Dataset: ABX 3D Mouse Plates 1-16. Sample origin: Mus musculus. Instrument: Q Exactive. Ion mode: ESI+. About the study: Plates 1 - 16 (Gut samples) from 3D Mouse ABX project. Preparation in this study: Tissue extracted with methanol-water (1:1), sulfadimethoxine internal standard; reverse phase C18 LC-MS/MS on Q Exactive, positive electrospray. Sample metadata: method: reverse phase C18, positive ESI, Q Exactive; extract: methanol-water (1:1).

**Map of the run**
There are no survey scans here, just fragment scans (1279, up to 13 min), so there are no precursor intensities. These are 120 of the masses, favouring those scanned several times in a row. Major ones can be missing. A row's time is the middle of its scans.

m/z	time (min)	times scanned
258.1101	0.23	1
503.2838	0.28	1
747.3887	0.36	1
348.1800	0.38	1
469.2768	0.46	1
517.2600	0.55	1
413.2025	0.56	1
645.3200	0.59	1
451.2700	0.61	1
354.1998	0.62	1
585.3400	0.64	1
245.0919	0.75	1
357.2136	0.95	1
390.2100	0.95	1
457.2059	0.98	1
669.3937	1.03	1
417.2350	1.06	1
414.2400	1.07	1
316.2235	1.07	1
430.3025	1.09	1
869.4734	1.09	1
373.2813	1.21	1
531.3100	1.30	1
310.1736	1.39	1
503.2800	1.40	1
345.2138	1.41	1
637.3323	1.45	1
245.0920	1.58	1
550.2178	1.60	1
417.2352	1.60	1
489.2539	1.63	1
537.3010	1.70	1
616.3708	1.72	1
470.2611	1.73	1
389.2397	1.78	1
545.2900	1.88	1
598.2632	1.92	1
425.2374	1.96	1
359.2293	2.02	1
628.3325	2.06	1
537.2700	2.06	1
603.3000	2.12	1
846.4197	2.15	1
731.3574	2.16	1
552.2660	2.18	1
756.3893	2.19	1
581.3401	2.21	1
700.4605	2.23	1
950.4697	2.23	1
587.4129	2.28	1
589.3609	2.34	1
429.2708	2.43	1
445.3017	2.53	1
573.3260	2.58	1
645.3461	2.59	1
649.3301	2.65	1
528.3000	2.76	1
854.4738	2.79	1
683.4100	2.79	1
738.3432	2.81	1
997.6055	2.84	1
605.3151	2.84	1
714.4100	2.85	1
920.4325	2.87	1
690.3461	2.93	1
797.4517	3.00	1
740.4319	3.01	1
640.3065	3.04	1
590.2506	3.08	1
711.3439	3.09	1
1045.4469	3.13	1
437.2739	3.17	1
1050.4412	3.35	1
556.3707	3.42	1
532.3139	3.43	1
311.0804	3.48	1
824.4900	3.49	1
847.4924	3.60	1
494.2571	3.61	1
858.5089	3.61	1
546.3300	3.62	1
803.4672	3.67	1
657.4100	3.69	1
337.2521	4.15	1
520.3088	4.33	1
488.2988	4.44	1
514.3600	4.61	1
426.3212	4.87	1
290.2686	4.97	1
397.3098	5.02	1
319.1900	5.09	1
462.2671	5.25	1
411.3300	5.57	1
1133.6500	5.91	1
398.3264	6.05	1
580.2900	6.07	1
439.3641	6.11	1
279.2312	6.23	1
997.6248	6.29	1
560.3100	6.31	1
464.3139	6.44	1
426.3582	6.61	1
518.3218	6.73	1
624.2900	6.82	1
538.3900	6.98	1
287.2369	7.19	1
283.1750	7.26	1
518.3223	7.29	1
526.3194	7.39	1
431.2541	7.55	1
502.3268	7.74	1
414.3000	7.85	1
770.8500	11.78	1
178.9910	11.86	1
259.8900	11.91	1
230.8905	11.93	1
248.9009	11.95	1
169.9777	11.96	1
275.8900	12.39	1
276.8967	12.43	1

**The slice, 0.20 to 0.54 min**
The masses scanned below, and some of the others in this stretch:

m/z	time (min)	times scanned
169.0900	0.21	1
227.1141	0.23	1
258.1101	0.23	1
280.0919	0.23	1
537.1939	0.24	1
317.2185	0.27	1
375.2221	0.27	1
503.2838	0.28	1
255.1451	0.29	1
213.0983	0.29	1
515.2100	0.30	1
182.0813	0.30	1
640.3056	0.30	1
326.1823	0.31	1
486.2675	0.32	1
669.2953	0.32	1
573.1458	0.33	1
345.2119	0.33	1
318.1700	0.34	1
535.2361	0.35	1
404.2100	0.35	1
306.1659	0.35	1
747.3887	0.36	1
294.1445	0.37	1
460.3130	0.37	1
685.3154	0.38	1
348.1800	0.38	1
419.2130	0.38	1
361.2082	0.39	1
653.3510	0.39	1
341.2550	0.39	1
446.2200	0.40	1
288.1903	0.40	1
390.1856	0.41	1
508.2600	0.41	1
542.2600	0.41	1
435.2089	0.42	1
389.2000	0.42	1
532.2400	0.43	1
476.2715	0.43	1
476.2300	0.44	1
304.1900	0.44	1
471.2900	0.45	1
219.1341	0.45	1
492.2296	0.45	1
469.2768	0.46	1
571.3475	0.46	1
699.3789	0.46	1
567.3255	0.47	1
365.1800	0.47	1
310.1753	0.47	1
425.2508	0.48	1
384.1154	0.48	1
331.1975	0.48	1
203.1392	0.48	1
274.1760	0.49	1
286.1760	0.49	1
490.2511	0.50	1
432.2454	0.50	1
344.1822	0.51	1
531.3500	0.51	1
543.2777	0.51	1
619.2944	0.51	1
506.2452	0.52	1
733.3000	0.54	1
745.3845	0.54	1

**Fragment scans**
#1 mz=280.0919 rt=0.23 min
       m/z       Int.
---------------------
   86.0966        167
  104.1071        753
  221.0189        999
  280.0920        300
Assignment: Glycero-3-phosphocholine, C[N+](C)(C)CCOP(=O)([O-])OCC(O)CO; C8H20NO6P, [M+Na]+. No standard was run. Class: Glycerophospholipids.
Ranked candidates for C8H20NO6P [M+Na]+:
- 0.98 Glycero-3-phosphocholine, C[N+](C)(C)CCOP(=O)([O-])OCC(O)CO
- 0.02 not listed
Annotated peaks:
- 86.0966 C5H12N+ (C3H8NaO6P lost)
- 104.1071 C5H14NO+ choline
- 221.0189 C5H11NaO6P+ from *CCOP(=O)([O-])OCC(O)CO
- 280.0920 C8H20NNaO6P+ precursor

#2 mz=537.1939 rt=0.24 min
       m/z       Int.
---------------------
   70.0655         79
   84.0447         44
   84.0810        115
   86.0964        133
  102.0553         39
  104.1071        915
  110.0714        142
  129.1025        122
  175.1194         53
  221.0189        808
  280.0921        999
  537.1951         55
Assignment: Appears at about the same time as scan 1, and together they fit one molecule, C8H20NO6P, as [M+Na]+ there and [2M+Na]+ here. Glycero-3-phosphocholine, C[N+](C)(C)CCOP(=O)([O-])OCC(O)CO; C8H20NO6P, [2M+Na]+. No standard was run. Class: Glycerophospholipids. This ion alone may not settle the call.
Annotated peaks:
- 70.0655 C4H8N+
- 84.0447 C4H6NO+
- 84.0810 C5H10N+
- 86.0964 C5H12N+
- 104.1071 C5H14NO+ choline
- 280.0921 C8H20NNaO6P+
- 537.1951 C16H40N2NaO12P2+ precursor

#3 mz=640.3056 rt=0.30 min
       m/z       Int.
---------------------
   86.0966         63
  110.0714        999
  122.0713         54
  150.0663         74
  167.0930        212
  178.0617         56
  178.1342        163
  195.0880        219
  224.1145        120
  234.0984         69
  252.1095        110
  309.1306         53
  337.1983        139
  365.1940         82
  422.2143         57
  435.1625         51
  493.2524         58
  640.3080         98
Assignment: Likely formula C26H41N9O10 ([M+H]+, ion C26H42N9O10+).
Annotated peaks:
- 86.0966 C5H12N+
- 110.0714 C5H8N3+
- 122.0713 C6H8N3+
- 150.0663 C7H8N3O+
- 167.0930 C7H11N4O+
- 178.0617 C8H8N3O2+
- 178.1342 C10H16N3+
- 195.0880 C8H11N4O2+
- 224.1145 C9H14N5O2+
- 252.1095 C10H14N5O3+
- 365.1940 C16H25N6O4+
- 435.1625 C18H23N6O7+
- 640.3080 C26H42N9O10+ precursor

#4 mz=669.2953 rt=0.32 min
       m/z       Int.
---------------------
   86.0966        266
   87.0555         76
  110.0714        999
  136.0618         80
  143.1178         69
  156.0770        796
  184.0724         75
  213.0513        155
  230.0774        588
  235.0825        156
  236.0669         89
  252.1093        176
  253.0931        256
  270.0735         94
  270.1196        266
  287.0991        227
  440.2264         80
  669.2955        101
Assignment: Likely formula C26H40N10O11 ([M+H]+, ion C26H41N10O11+). Class: Polypeptides.
Annotated peaks:
- 86.0966 C5H12N+
- 87.0555 C3H7N2O+
- 110.0714 C5H8N3+
- 136.0618 C5H6N5+
- 143.1178 C7H15N2O+
- 156.0770 C6H10N3O2+
- 230.0774 C8H12N3O5+
- 236.0669 C10H10N3O4+
- 252.1093 C10H14N5O3+
- 669.2955 C26H41N10O11+ precursor

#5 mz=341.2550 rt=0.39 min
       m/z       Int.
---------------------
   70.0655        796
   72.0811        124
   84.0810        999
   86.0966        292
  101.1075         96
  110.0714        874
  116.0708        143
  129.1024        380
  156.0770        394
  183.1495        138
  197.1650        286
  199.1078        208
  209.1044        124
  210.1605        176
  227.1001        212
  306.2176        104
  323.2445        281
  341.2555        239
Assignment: Best ion formula, uncertain: C17H33N4O3+.
Ranked candidates for C17H32N4O3 [M+H]+:
- 0.04 CC(C)CC1NC(=O)C(C(C)C)NC(=O)C(CCCCN)NC1=O (in silico)
- 0.04 CC(C)CC1NC(=O)C(CCCCN)NC(=O)C(C(C)C)NC1=O (in silico)
- 0.03 CCC(C)C1NC(=O)C(CCCCN)NC(=O)C(C(C)C)NC1=O (in silico)
- 0.89 not listed
Annotated peaks:
- 70.0655 C4H8N+
- 72.0811 C4H10N+
- 84.0810 C5H10N+
- 86.0966 C5H12N+
- 101.1075 C5H13N2+
- 110.0714 C5H8N3+
- 116.0708 C5H10NO2+
- 156.0770 C6H10N3O2+ (C11H23NO lost)
- 183.1495 C10H19N2O+ (C7H14N2O2 lost)
- 197.1650 C11H21N2O+ (C6H12N2O2 lost)
- 199.1078 C9H15N2O3+ (C8H18N2 lost)
- 209.1044 C11H15NO3+•
- 210.1605 C11H20N3O+ (C6H13NO2 lost)
- 306.2176 C17H28N3O2+ (H2O + NH3 lost)
- 323.2445 C17H31N4O2+ (H2O lost)
- 341.2555 C17H33N4O3+ precursor

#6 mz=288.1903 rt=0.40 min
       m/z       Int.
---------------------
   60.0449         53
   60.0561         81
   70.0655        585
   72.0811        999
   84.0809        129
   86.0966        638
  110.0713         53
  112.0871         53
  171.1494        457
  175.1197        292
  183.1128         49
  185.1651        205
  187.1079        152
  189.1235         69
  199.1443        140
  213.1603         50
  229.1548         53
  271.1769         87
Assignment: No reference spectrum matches. No formula scored well. Fragments with one fitting formula: 171.1494 C9H19N2O+, 112.0871 C5H10N3+, 110.0713 C5H8N3+, 86.0966 C5H12N+, 84.0809 C5H10N+, 72.0811 C4H10N+, 70.0655 C4H8N+, 60.0449 C2H6NO+. Commonly read as 86.0966 (leucine or isoleucine immonium), 70.0655 (proline immonium), though other structures fit.

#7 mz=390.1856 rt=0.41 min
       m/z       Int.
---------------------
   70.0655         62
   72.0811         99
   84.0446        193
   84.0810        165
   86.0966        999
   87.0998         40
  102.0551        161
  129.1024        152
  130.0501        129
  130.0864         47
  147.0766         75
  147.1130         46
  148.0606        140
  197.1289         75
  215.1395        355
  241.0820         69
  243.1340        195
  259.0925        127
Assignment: Tentatively Leu-Glu-Glu, CC(C)CC(N)C(=O)NC(CCC(=O)O)C(=O)NC(CCC(=O)O)C(=O)O or a related isomer (C16H27N3O8, [M+H]+).
Ranked candidates for C16H27N3O8 [M+H]+:
- 0.40 Leu-Glu-Glu, CC(C)CC(N)C(=O)NC(CCC(=O)O)C(=O)NC(CCC(=O)O)C(=O)O
- 0.06 Ile-Glu-Glu, CCC(C)C(N)C(=O)NC(CCC(=O)O)C(=O)NC(CCC(=O)O)C(=O)O
- 0.54 not listed
Annotated peaks:
- 70.0655 C4H8N+
- 72.0811 C4H10N+
- 84.0446 C4H6NO+
- 84.0810 C5H10N+
- 86.0966 C5H12N+
- 102.0551 C4H8NO2+
- 130.0501 C5H8NO3+
- 130.0864 C6H12NO2+
- 147.0766 C5H11N2O3+
- 147.1130 C6H15N2O2+
- 148.0606 C5H10NO4+
- 197.1289 C10H17N2O2+ (C6H11NO6 lost)
- 215.1395 C10H19N2O3+ (C6H9NO5 lost)
- 241.0820 C10H13N2O5+ (C6H15NO3 lost)
- 243.1340 C11H19N2O4+ (C5H9NO4 lost)
- 259.0925 C10H15N2O6+ (C6H13NO2 lost)

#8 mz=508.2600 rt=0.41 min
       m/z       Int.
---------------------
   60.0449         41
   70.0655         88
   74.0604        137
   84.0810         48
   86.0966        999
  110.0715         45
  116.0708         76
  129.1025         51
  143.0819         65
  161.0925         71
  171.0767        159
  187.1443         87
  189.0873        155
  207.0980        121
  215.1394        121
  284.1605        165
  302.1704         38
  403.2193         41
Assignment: Likely formula C20H37N5O10 ([M+H]+, ion C20H38N5O10+).
Annotated peaks:
- 60.0449 C2H6NO+
- 70.0655 C4H8N+
- 74.0604 C3H8NO+
- 84.0810 C5H10N+
- 86.0966 C5H12N+
- 110.0715 C5H8N3+
- 116.0708 C5H10NO2+
- 143.0819 C6H11N2O2+
- 161.0925 C6H13N2O3+
- 171.0767 C7H11N2O3+
- 187.1443 C9H19N2O2+
- 189.0873 C7H13N2O4+
- 207.0980 C7H15N2O5+
- 215.1394 C10H19N2O3+
- 284.1605 C13H22N3O4+
- 403.2193 C17H31N4O7+ (C3H7NO3 lost)

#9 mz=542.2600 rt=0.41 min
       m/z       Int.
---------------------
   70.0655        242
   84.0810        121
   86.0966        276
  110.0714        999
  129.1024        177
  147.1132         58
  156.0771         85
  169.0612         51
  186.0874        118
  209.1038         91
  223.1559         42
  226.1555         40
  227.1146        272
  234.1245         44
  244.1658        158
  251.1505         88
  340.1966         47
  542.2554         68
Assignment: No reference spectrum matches. No formula scored well. Fragments with one fitting formula: 169.0612 C7H9N2O3+, 156.0771 C6H10N3O2+, 147.1132 C6H15N2O2+, 110.0714 C5H8N3+, 86.0966 C5H12N+, 84.0810 C5H10N+, 70.0655 C4H8N+. Commonly read as 110.0714 (histidine immonium), 86.0966 (leucine or isoleucine immonium), 70.0655 (proline immonium), though other structures fit.

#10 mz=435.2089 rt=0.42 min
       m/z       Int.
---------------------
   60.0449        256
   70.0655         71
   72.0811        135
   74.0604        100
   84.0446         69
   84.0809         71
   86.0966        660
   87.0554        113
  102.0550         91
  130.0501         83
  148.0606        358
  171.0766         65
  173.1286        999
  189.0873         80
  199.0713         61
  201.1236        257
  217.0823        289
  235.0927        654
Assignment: Likely formula C17H30N4O9 ([M+H]+, ion C17H31N4O9+). Class: Polypeptides.
Annotated peaks:
- 60.0449 C2H6NO+
- 70.0655 C4H8N+
- 72.0811 C4H10N+
- 74.0604 C3H8NO+
- 84.0446 C4H6NO+
- 84.0809 C5H10N+
- 86.0966 C5H12N+
- 87.0554 C3H7N2O+
- 102.0550 C4H8NO2+
- 130.0501 C5H8NO3+
- 148.0606 C5H10NO4+
- 171.0766 C7H11N2O3+
- 173.1286 C8H17N2O2+
- 189.0873 C7H13N2O4+
- 199.0713 C8H11N2O4+
- 201.1236 C9H17N2O3+
- 217.0823 C8H13N2O5+
- 235.0927 C8H15N2O6+

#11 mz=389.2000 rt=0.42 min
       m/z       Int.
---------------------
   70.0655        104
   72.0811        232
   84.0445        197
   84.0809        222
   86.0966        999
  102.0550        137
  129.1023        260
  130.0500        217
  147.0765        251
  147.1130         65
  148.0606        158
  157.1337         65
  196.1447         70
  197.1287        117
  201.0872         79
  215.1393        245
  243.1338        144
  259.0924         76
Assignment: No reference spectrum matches. No formula scored well. Fragments with one fitting formula: 157.1337 C8H17N2O+, 147.1130 C6H15N2O2+, 147.0765 C5H11N2O3+, 130.0500 C5H8NO3+, 102.0550 C4H8NO2+, 86.0966 C5H12N+, 84.0809 C5H10N+, 84.0445 C4H6NO+, 72.0811 C4H10N+, 70.0655 C4H8N+. Commonly read as 86.0966 (leucine or isoleucine immonium), 84.0809 (lysine or pipecolate immonium), 84.0445 (glutamate or glutamine fragment), though other structures fit.

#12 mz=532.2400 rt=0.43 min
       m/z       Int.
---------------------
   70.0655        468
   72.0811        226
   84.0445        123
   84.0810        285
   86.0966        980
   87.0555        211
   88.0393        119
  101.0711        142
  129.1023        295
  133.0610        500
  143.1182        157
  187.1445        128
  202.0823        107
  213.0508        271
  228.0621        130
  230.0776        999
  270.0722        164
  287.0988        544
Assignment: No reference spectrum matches. Ranked ion formulas (unconfirmed): C25H34N5O8+, score 0.12. Fragments with one fitting formula: 143.1182 C7H15N2O+, 101.0711 C4H9N2O+, 88.0393 C3H6NO2+, 87.0555 C3H7N2O+, 86.0966 C5H12N+, 84.0810 C5H10N+, 84.0445 C4H6NO+, 72.0811 C4H10N+, 70.0655 C4H8N+. Commonly read as 84.0810 (lysine or pipecolate immonium), 70.0655 (proline immonium), though other structures fit.

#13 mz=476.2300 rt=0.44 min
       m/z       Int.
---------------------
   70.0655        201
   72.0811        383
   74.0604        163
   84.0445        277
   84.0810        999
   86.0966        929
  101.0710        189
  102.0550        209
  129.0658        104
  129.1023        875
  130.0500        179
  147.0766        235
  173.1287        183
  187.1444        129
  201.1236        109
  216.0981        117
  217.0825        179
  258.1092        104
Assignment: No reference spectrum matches. No formula scored well. Fragments with one fitting formula: 173.1287 C8H17N2O2+, 147.0766 C5H11N2O3+, 130.0500 C5H8NO3+, 129.0658 C5H9N2O2+, 102.0550 C4H8NO2+, 101.0710 C4H9N2O+, 86.0966 C5H12N+, 84.0810 C5H10N+, 84.0445 C4H6NO+, 74.0604 C3H8NO+, 72.0811 C4H10N+, 70.0655 C4H8N+. Commonly read as 86.0966 (leucine or isoleucine immonium), 84.0810 (lysine or pipecolate immonium), 84.0445 (glutamate or glutamine fragment), though other structures fit.

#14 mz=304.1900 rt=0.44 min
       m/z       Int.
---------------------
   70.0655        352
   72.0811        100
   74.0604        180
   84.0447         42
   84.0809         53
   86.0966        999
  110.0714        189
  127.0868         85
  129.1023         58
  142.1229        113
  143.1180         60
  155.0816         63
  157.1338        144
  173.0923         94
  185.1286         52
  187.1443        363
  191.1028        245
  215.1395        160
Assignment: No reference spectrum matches. No formula scored well. Fragments with one fitting formula: 157.1338 C8H17N2O+, 143.1180 C7H15N2O+, 142.1229 C8H16NO+, 127.0868 C6H11N2O+, 110.0714 C5H8N3+, 86.0966 C5H12N+, 84.0809 C5H10N+, 74.0604 C3H8NO+, 72.0811 C4H10N+, 70.0655 C4H8N+. Commonly read as 110.0714 (histidine immonium), 86.0966 (leucine or isoleucine immonium), 70.0655 (proline immonium), though other structures fit.

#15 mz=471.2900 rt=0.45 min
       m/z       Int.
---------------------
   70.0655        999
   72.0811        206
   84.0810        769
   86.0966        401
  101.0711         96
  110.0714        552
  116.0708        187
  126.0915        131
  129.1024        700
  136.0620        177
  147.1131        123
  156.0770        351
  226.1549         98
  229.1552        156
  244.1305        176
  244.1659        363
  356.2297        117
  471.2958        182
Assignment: Likely formula C21H38N6O6 ([M+H]+, ion C21H39N6O6+). This scan alone may not settle the call.
Ranked candidates for C21H38N6O6 [M+H]+:
- 0.15 CC(NC(=O)C(N)C(C)C)C(=O)NCC(=O)N1CCCC1C(=O)NC(CCCCN)C(=O)O (in silico)
- 0.85 not listed
Annotated peaks:
- 70.0655 C4H8N+
- 72.0811 C4H10N+
- 84.0810 C5H10N+
- 86.0966 C5H12N+
- 101.0711 C4H9N2O+
- 110.0714 C5H8N3+
- 116.0708 C5H10NO2+
- 126.0915 C7H12NO+
- 136.0620 C5H6N5+
- 147.1131 C6H15N2O2+
- 156.0770 C6H10N3O2+
- 226.1549 C11H20N3O2+
- 229.1552 C11H21N2O3+
- 244.1659 C11H22N3O3+
- 356.2297 C16H30N5O4+ (C5H9NO2 lost)
- 471.2958 C21H39N6O6+ precursor

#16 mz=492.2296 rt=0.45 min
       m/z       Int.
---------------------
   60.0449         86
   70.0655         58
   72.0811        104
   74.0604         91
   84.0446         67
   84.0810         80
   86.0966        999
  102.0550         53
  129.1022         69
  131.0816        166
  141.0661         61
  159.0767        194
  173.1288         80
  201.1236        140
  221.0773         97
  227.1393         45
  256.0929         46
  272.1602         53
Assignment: Likely formula C19H33N5O10 ([M+H]+, ion C19H34N5O10+). Class: Polypeptides. This scan alone may not settle the call.
Ranked candidates for C19H33N5O10 [M+H]+:
- 0.11 CC(C)CC(NC(=O)C(N)CC(=O)O)C(=O)NC(CO)C(=O)NC(CO)C(=O)NC(C)C(=O)O (in silico)
- 0.89 not listed
Annotated peaks:
- 60.0449 C2H6NO+
- 70.0655 C4H8N+
- 72.0811 C4H10N+
- 74.0604 C3H8NO+
- 84.0446 C4H6NO+
- 84.0810 C5H10N+
- 86.0966 C5H12N+
- 102.0550 C4H8NO2+
- 131.0816 C5H11N2O2+
- 141.0661 C6H9N2O2+
- 159.0767 C6H11N2O3+
- 173.1288 C8H17N2O2+
- 201.1236 C9H17N2O3+
- 221.0773 C7H13N2O6+
- 227.1393 C11H19N2O3+
- 256.0929 C10H14N3O5+
- 272.1602 C12H22N3O4+

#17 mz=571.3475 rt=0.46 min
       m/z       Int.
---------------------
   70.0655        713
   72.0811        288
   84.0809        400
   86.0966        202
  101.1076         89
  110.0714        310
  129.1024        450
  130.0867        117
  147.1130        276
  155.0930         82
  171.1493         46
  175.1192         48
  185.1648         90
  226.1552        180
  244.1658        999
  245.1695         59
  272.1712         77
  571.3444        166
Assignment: Best ion formula, uncertain: C26H47N6O8+.
Annotated peaks:
- 70.0655 C4H8N+
- 72.0811 C4H10N+
- 84.0809 C5H10N+
- 86.0966 C5H12N+
- 101.1076 C5H13N2+
- 110.0714 C5H8N3+
- 130.0867 C6H12NO2+
- 147.1130 C6H15N2O2+
- 155.0930 C6H11N4O+
- 171.1493 C9H19N2O+
- 175.1192 C6H15N4O2+
- 185.1648 C10H21N2O+
- 226.1552 C11H20N3O2+
- 244.1658 C11H22N3O3+
- 272.1712 C11H22N5O3+
- 571.3444 C26H47N6O8+ precursor

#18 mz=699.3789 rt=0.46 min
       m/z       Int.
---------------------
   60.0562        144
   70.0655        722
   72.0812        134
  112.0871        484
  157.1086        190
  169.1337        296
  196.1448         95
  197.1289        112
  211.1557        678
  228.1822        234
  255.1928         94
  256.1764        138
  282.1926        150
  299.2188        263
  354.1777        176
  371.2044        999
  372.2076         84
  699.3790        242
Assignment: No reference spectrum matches. No formula scored well. Fragments with one fitting formula: 169.1337 C9H17N2O+, 157.1086 C6H13N4O+, 112.0871 C5H10N3+, 72.0812 C4H10N+, 70.0655 C4H8N+. Commonly read as 70.0655 (proline immonium), though other structures fit.

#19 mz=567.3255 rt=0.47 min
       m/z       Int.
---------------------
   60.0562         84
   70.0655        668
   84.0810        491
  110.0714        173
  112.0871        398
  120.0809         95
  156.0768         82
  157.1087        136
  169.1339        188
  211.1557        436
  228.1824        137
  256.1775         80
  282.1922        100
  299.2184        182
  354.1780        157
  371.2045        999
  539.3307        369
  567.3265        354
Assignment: Best ion formula, uncertain: C25H43N8O7+. This ion alone may not settle the call.
Annotated peaks:
- 70.0655 C4H8N+
- 84.0810 C5H10N+
- 110.0714 C5H8N3+
- 112.0871 C5H10N3+
- 120.0809 C8H10N+
- 156.0768 C6H10N3O2+
- 157.1087 C6H13N4O+
- 169.1339 C9H17N2O+
- 211.1557 C10H19N4O+
- 228.1824 C10H22N5O+
- 256.1775 C11H22N5O2+
- 299.2184 C13H27N6O2+
- 354.1780 C15H24N5O5+
- 371.2045 C15H27N6O5+ (C10H16N2O2 lost)
- 539.3307 C24H43N8O6+ (CO lost)
- 567.3265 C25H43N8O7+ precursor

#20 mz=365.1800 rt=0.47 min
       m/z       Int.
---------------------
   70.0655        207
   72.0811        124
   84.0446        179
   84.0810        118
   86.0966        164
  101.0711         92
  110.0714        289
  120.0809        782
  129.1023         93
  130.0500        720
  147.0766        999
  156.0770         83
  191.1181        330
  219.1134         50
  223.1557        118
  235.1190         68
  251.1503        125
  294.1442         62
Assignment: Likely Ala-Phe-Gln, CC(N)C(=O)NC(Cc1ccccc1)C(=O)NC(CCC(N)=O)C(=O)O or a close isomer (C17H24N4O5, [M+H]+).
Annotated peaks:
- 70.0655 C4H8N+
- 72.0811 C4H10N+
- 84.0446 C4H6NO+
- 84.0810 C5H10N+
- 86.0966 C5H12N+
- 101.0711 C4H9N2O+
- 110.0714 C5H8N3+
- 120.0809 C8H10N+
- 130.0500 C5H8NO3+
- 147.0766 C5H11N2O3+
- 156.0770 C6H10N3O2+
- 191.1181 C11H15N2O+ (C6H10N2O4 lost)
- 219.1134 C12H15N2O2+ (C5H10N2O3 lost)
- 223.1557 C11H19N4O+ (C6H6O4 lost)
- 235.1190 C11H15N4O2+ (C6H10O3 lost)
- 251.1503 C12H19N4O2+ (C5H6O3 lost)
- 294.1442 C14H20N3O4+ (C3H5NO lost)

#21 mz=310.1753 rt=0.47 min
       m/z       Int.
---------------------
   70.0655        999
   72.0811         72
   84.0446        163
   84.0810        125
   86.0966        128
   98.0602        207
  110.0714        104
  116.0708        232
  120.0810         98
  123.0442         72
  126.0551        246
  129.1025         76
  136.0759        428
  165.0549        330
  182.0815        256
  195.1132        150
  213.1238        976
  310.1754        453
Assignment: Likely Pro-Pro-Pro, O=C(O)C1CCCN1C(=O)C1CCCN1C(=O)C1CCCN1 or a close isomer (C15H23N3O4, [M+H]+). Class: Polypeptides.
Annotated peaks:
- 70.0655 C4H8N+
- 72.0811 C4H10N+
- 84.0446 C4H6NO+
- 84.0810 C5H10N+
- 86.0966 C5H12N+
- 98.0602 C5H8NO+
- 110.0714 C5H8N3+
- 116.0708 C5H10NO2+ (C10H14N2O2 lost)
- 120.0810 C8H10N+ (C7H14N2O4 lost)
- 123.0442 C7H7O2+ (C8H17N3O2 lost)
- 126.0551 C6H8NO2+ (C9H16N2O2 lost)
- 136.0759 C8H10NO+ (C7H14N2O3 lost)
- 165.0549 C9H9O3+ (C6H15N3O lost)
- 182.0815 C9H12NO3+ (C6H12N2O lost)
- 195.1132 C10H15N2O2+ (C5H9NO2 lost)
- 213.1238 C10H17N2O3+ (C5H7NO lost)
- 310.1754 C15H24N3O4+ precursor

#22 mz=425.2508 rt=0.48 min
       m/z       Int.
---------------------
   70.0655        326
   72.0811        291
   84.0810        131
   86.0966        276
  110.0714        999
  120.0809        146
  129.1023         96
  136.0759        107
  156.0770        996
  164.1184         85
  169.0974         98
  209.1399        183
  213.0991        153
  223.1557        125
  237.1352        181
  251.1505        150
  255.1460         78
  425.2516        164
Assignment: Likely formula C19H32N6O5 ([M+H]+, ion C19H33N6O5+).
Annotated peaks:
- 70.0655 C4H8N+
- 72.0811 C4H10N+
- 84.0810 C5H10N+
- 86.0966 C5H12N+
- 110.0714 C5H8N3+
- 120.0809 C8H10N+
- 136.0759 C8H10NO+
- 156.0770 C6H10N3O2+
- 164.1184 C9H14N3+
- 169.0974 C8H13N2O2+
- 209.1399 C10H17N4O+
- 213.0991 C8H13N4O3+
- 223.1557 C11H19N4O+
- 237.1352 C11H17N4O2+ (C8H16N2O3 lost)
- 251.1505 C12H19N4O2+ (C7H14N2O3 lost)
- 255.1460 C11H19N4O3+ (C8H14N2O2 lost)
- 425.2516 C19H33N6O5+ precursor

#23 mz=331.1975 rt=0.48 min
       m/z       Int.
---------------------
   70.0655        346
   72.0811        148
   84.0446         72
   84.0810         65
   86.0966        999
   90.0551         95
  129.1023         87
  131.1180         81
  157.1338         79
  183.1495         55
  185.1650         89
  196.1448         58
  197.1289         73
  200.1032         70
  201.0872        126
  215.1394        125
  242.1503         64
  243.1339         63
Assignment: Tentatively Leu-Gln-Ala, CC(C)CC(N)C(=O)NC(CCC(N)=O)C(=O)NC(C)C(=O)O or a related isomer (C14H26N4O5, [M+H]+).
Annotated peaks:
- 70.0655 C4H8N+
- 72.0811 C4H10N+
- 84.0446 C4H6NO+
- 84.0810 C5H10N+
- 86.0966 C5H12N+
- 90.0551 C3H8NO2+
- 131.1180 C6H15N2O+
- 157.1338 C8H17N2O+ (C6H10N2O4 lost)
- 183.1495 C10H19N2O+ (C4H8N2O4 lost)
- 185.1650 C10H21N2O+ (C4H6N2O4 lost)
- 196.1448 C10H18N3O+ (C4H9NO4 lost)
- 197.1289 C10H17N2O2+ (C4H10N2O3 lost)
- 200.1032 C8H14N3O3+ (C6H13NO2 lost)
- 201.0872 C8H13N2O4+ (C6H14N2O lost)
- 215.1394 C10H19N2O3+ (C4H8N2O2 lost)
- 242.1503 C11H20N3O3+ (C3H7NO2 lost)
- 243.1339 C11H19N2O4+ (C3H8N2O lost)

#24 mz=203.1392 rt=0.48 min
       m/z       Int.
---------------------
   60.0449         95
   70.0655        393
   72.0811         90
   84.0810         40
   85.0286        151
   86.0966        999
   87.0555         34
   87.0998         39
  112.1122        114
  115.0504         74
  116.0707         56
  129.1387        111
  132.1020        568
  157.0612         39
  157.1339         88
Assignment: Tentatively Ala-Leu, CC(C)CC(NC(=O)C(C)N)C(=O)O or a related isomer (C9H18N2O3, [M+H]+). Class: Carboxylic acids and derivatives.
Annotated peaks:
- 60.0449 C2H6NO+ (C7H13NO2 lost)
- 70.0655 C4H8N+ (C5H11NO3 lost)
- 72.0811 C4H10N+ (C5H9NO3 lost)
- 84.0810 C5H10N+ (C4H9NO3 lost)
- 85.0286 C4H5O2+ (C5H14N2O lost)
- 86.0966 C5H12N+ (C4H7NO3 lost)
- 112.1122 C7H14N+ (C2H5NO3 lost)
- 115.0504 C4H7N2O2+ (C5H12O lost)
- 116.0707 C5H10NO2+ (C4H9NO lost)
- 129.1387 C7H17N2+ (C2H2O3 lost)
- 132.1020 C6H14NO2+ (C3H5NO lost)
- 157.1339 C8H17N2O+ (CH2O2 lost)

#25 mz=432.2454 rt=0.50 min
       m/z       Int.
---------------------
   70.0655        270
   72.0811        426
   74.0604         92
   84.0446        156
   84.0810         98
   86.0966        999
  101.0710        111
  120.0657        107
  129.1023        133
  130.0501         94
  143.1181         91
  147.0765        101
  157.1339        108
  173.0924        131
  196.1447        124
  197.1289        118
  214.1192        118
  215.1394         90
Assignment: Best ion formula, uncertain: C18H34N5O7+.
Annotated peaks:
- 70.0655 C4H8N+
- 72.0811 C4H10N+
- 74.0604 C3H8NO+
- 84.0446 C4H6NO+
- 84.0810 C5H10N+
- 86.0966 C5H12N+
- 101.0710 C4H9N2O+
- 120.0657 C4H10NO3+
- 130.0501 C5H8NO3+
- 143.1181 C7H15N2O+
- 147.0765 C5H11N2O3+
- 157.1339 C8H17N2O+
- 173.0924 C7H13N2O3+
- 196.1447 C10H18N3O+
- 197.1289 C10H17N2O2+
- 214.1192 C9H16N3O3+
- 215.1394 C10H19N2O3+

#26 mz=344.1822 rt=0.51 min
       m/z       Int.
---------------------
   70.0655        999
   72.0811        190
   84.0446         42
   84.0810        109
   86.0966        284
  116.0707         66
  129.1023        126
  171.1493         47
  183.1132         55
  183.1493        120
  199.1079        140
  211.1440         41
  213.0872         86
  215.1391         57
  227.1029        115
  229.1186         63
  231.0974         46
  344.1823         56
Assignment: Tentatively Glu-Val-Pro, CC(C)C(NC(=O)C(N)CCC(=O)O)C(=O)N1CCCC1C(=O)O or a related isomer (C15H25N3O6, [M+H]+).
Annotated peaks:
- 70.0655 C4H8N+
- 72.0811 C4H10N+
- 84.0446 C4H6NO+
- 84.0810 C5H10N+
- 86.0966 C5H12N+
- 116.0707 C5H10NO2+
- 171.1493 C9H19N2O+ (C6H7NO5 lost)
- 183.1132 C9H15N2O2+ (C6H11NO4 lost)
- 183.1493 C10H19N2O+ (C5H7NO5 lost)
- 199.1079 C9H15N2O3+ (C6H11NO3 lost)
- 211.1440 C11H19N2O2+ (C4H7NO4 lost)
- 213.0872 C9H13N2O4+ (C6H13NO2 lost)
- 215.1391 C10H19N2O3+ (C5H7NO3 lost)
- 227.1029 C10H15N2O4+ (C5H11NO2 lost)
- 229.1186 C10H17N2O4+ (C5H9NO2 lost)
- 231.0974 C9H15N2O5+ (C6H11NO lost)
- 344.1823 C15H26N3O6+ precursor

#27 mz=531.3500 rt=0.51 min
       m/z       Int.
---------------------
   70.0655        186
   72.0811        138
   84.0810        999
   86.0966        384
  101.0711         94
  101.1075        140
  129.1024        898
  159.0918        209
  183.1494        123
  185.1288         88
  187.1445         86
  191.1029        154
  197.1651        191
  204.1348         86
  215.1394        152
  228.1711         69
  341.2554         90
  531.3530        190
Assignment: Likely formula C24H46N6O7 ([M+H]+, ion C24H47N6O7+). Class: Carboxylic acids and derivatives.
Annotated peaks:
- 70.0655 C4H8N+
- 72.0811 C4H10N+
- 84.0810 C5H10N+
- 86.0966 C5H12N+
- 101.0711 C4H9N2O+
- 101.1075 C5H13N2+
- 159.0918 C10H11N2+
- 183.1494 C10H19N2O+
- 185.1288 C9H17N2O2+
- 187.1445 C9H19N2O2+
- 191.1029 C7H15N2O4+
- 197.1651 C11H21N2O+
- 204.1348 C8H18N3O3+
- 215.1394 C10H19N2O3+
- 228.1711 C11H22N3O2+
- 341.2554 C17H33N4O3+ (C7H14N2O4 lost)
- 531.3530 C24H47N6O7+ precursor

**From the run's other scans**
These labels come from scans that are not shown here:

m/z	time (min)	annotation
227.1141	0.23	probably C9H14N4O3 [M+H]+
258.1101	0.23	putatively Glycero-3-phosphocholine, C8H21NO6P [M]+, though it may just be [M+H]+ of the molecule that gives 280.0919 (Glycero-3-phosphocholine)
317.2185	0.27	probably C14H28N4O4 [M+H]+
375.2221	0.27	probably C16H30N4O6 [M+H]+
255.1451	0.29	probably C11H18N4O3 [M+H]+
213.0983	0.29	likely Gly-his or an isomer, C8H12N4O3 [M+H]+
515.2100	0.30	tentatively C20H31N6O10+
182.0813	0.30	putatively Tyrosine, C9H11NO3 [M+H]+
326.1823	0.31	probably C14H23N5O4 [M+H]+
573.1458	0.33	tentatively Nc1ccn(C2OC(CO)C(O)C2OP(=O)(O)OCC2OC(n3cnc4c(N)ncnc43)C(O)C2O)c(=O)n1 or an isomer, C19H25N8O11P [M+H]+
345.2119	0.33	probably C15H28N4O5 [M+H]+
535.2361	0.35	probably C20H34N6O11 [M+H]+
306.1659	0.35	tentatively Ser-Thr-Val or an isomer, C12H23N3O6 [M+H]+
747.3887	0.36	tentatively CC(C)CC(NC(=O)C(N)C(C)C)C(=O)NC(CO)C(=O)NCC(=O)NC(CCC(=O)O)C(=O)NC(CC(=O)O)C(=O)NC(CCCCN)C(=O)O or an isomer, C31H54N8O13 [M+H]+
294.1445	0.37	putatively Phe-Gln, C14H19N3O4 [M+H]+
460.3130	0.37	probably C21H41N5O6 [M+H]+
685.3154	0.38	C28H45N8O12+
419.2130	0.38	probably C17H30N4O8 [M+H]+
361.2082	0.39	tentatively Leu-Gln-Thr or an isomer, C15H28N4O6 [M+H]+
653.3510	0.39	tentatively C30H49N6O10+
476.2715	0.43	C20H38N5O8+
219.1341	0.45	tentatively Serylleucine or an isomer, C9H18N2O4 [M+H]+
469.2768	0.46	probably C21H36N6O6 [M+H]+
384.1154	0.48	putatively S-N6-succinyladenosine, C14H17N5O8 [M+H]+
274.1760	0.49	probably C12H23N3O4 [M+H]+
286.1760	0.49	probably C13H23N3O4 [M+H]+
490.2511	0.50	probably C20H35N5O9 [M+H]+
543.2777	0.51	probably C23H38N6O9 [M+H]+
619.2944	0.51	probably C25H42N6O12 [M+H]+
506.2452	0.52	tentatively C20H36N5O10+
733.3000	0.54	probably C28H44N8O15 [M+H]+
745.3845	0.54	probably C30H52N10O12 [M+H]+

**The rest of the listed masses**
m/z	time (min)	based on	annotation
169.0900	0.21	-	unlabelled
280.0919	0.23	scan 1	Glycero-3-phosphocholine, C8H20NO6P [M+Na]+
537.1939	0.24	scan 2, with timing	probably [2M+Na]+ of the molecule that gives 280.0919 (Glycero-3-phosphocholine)
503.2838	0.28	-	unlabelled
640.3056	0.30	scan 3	probably C26H41N9O10 [M+H]+
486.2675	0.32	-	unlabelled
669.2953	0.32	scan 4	probably C26H40N10O11 [M+H]+
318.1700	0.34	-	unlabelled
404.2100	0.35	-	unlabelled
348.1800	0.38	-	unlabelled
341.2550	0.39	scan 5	tentatively C17H33N4O3+
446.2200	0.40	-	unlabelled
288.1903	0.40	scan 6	unlabelled
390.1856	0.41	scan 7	tentatively Leu-Glu-Glu or an isomer, C16H27N3O8 [M+H]+
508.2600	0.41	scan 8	probably C20H37N5O10 [M+H]+
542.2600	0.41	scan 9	unlabelled
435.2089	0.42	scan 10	probably C17H30N4O9 [M+H]+
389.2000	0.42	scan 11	unlabelled
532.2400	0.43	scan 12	unlabelled
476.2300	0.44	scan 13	unlabelled
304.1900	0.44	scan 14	unlabelled
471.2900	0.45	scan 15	probably C21H38N6O6 [M+H]+
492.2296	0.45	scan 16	probably C19H33N5O10 [M+H]+
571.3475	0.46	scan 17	tentatively C26H47N6O8+
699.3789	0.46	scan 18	unlabelled
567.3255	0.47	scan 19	tentatively C25H43N8O7+
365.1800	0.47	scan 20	likely Ala-Phe-Gln or an isomer, C17H24N4O5 [M+H]+
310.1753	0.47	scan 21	likely Pro-Pro-Pro or an isomer, C15H23N3O4 [M+H]+
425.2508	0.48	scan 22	probably C19H32N6O5 [M+H]+
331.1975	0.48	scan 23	tentatively Leu-Gln-Ala or an isomer, C14H26N4O5 [M+H]+
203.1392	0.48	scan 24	tentatively Ala-Leu or an isomer, C9H18N2O3 [M+H]+
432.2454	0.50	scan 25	tentatively C18H34N5O7+
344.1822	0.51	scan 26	tentatively Glu-Val-Pro or an isomer, C15H25N3O6 [M+H]+
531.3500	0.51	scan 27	probably C24H46N6O7 [M+H]+

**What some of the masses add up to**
- At 0.23 min, 2 masses probably come from one molecule, Glycero-3-phosphocholine (C8H20NO6P): 280.0919 [M+Na]+ and 537.1939 [2M+Na]+.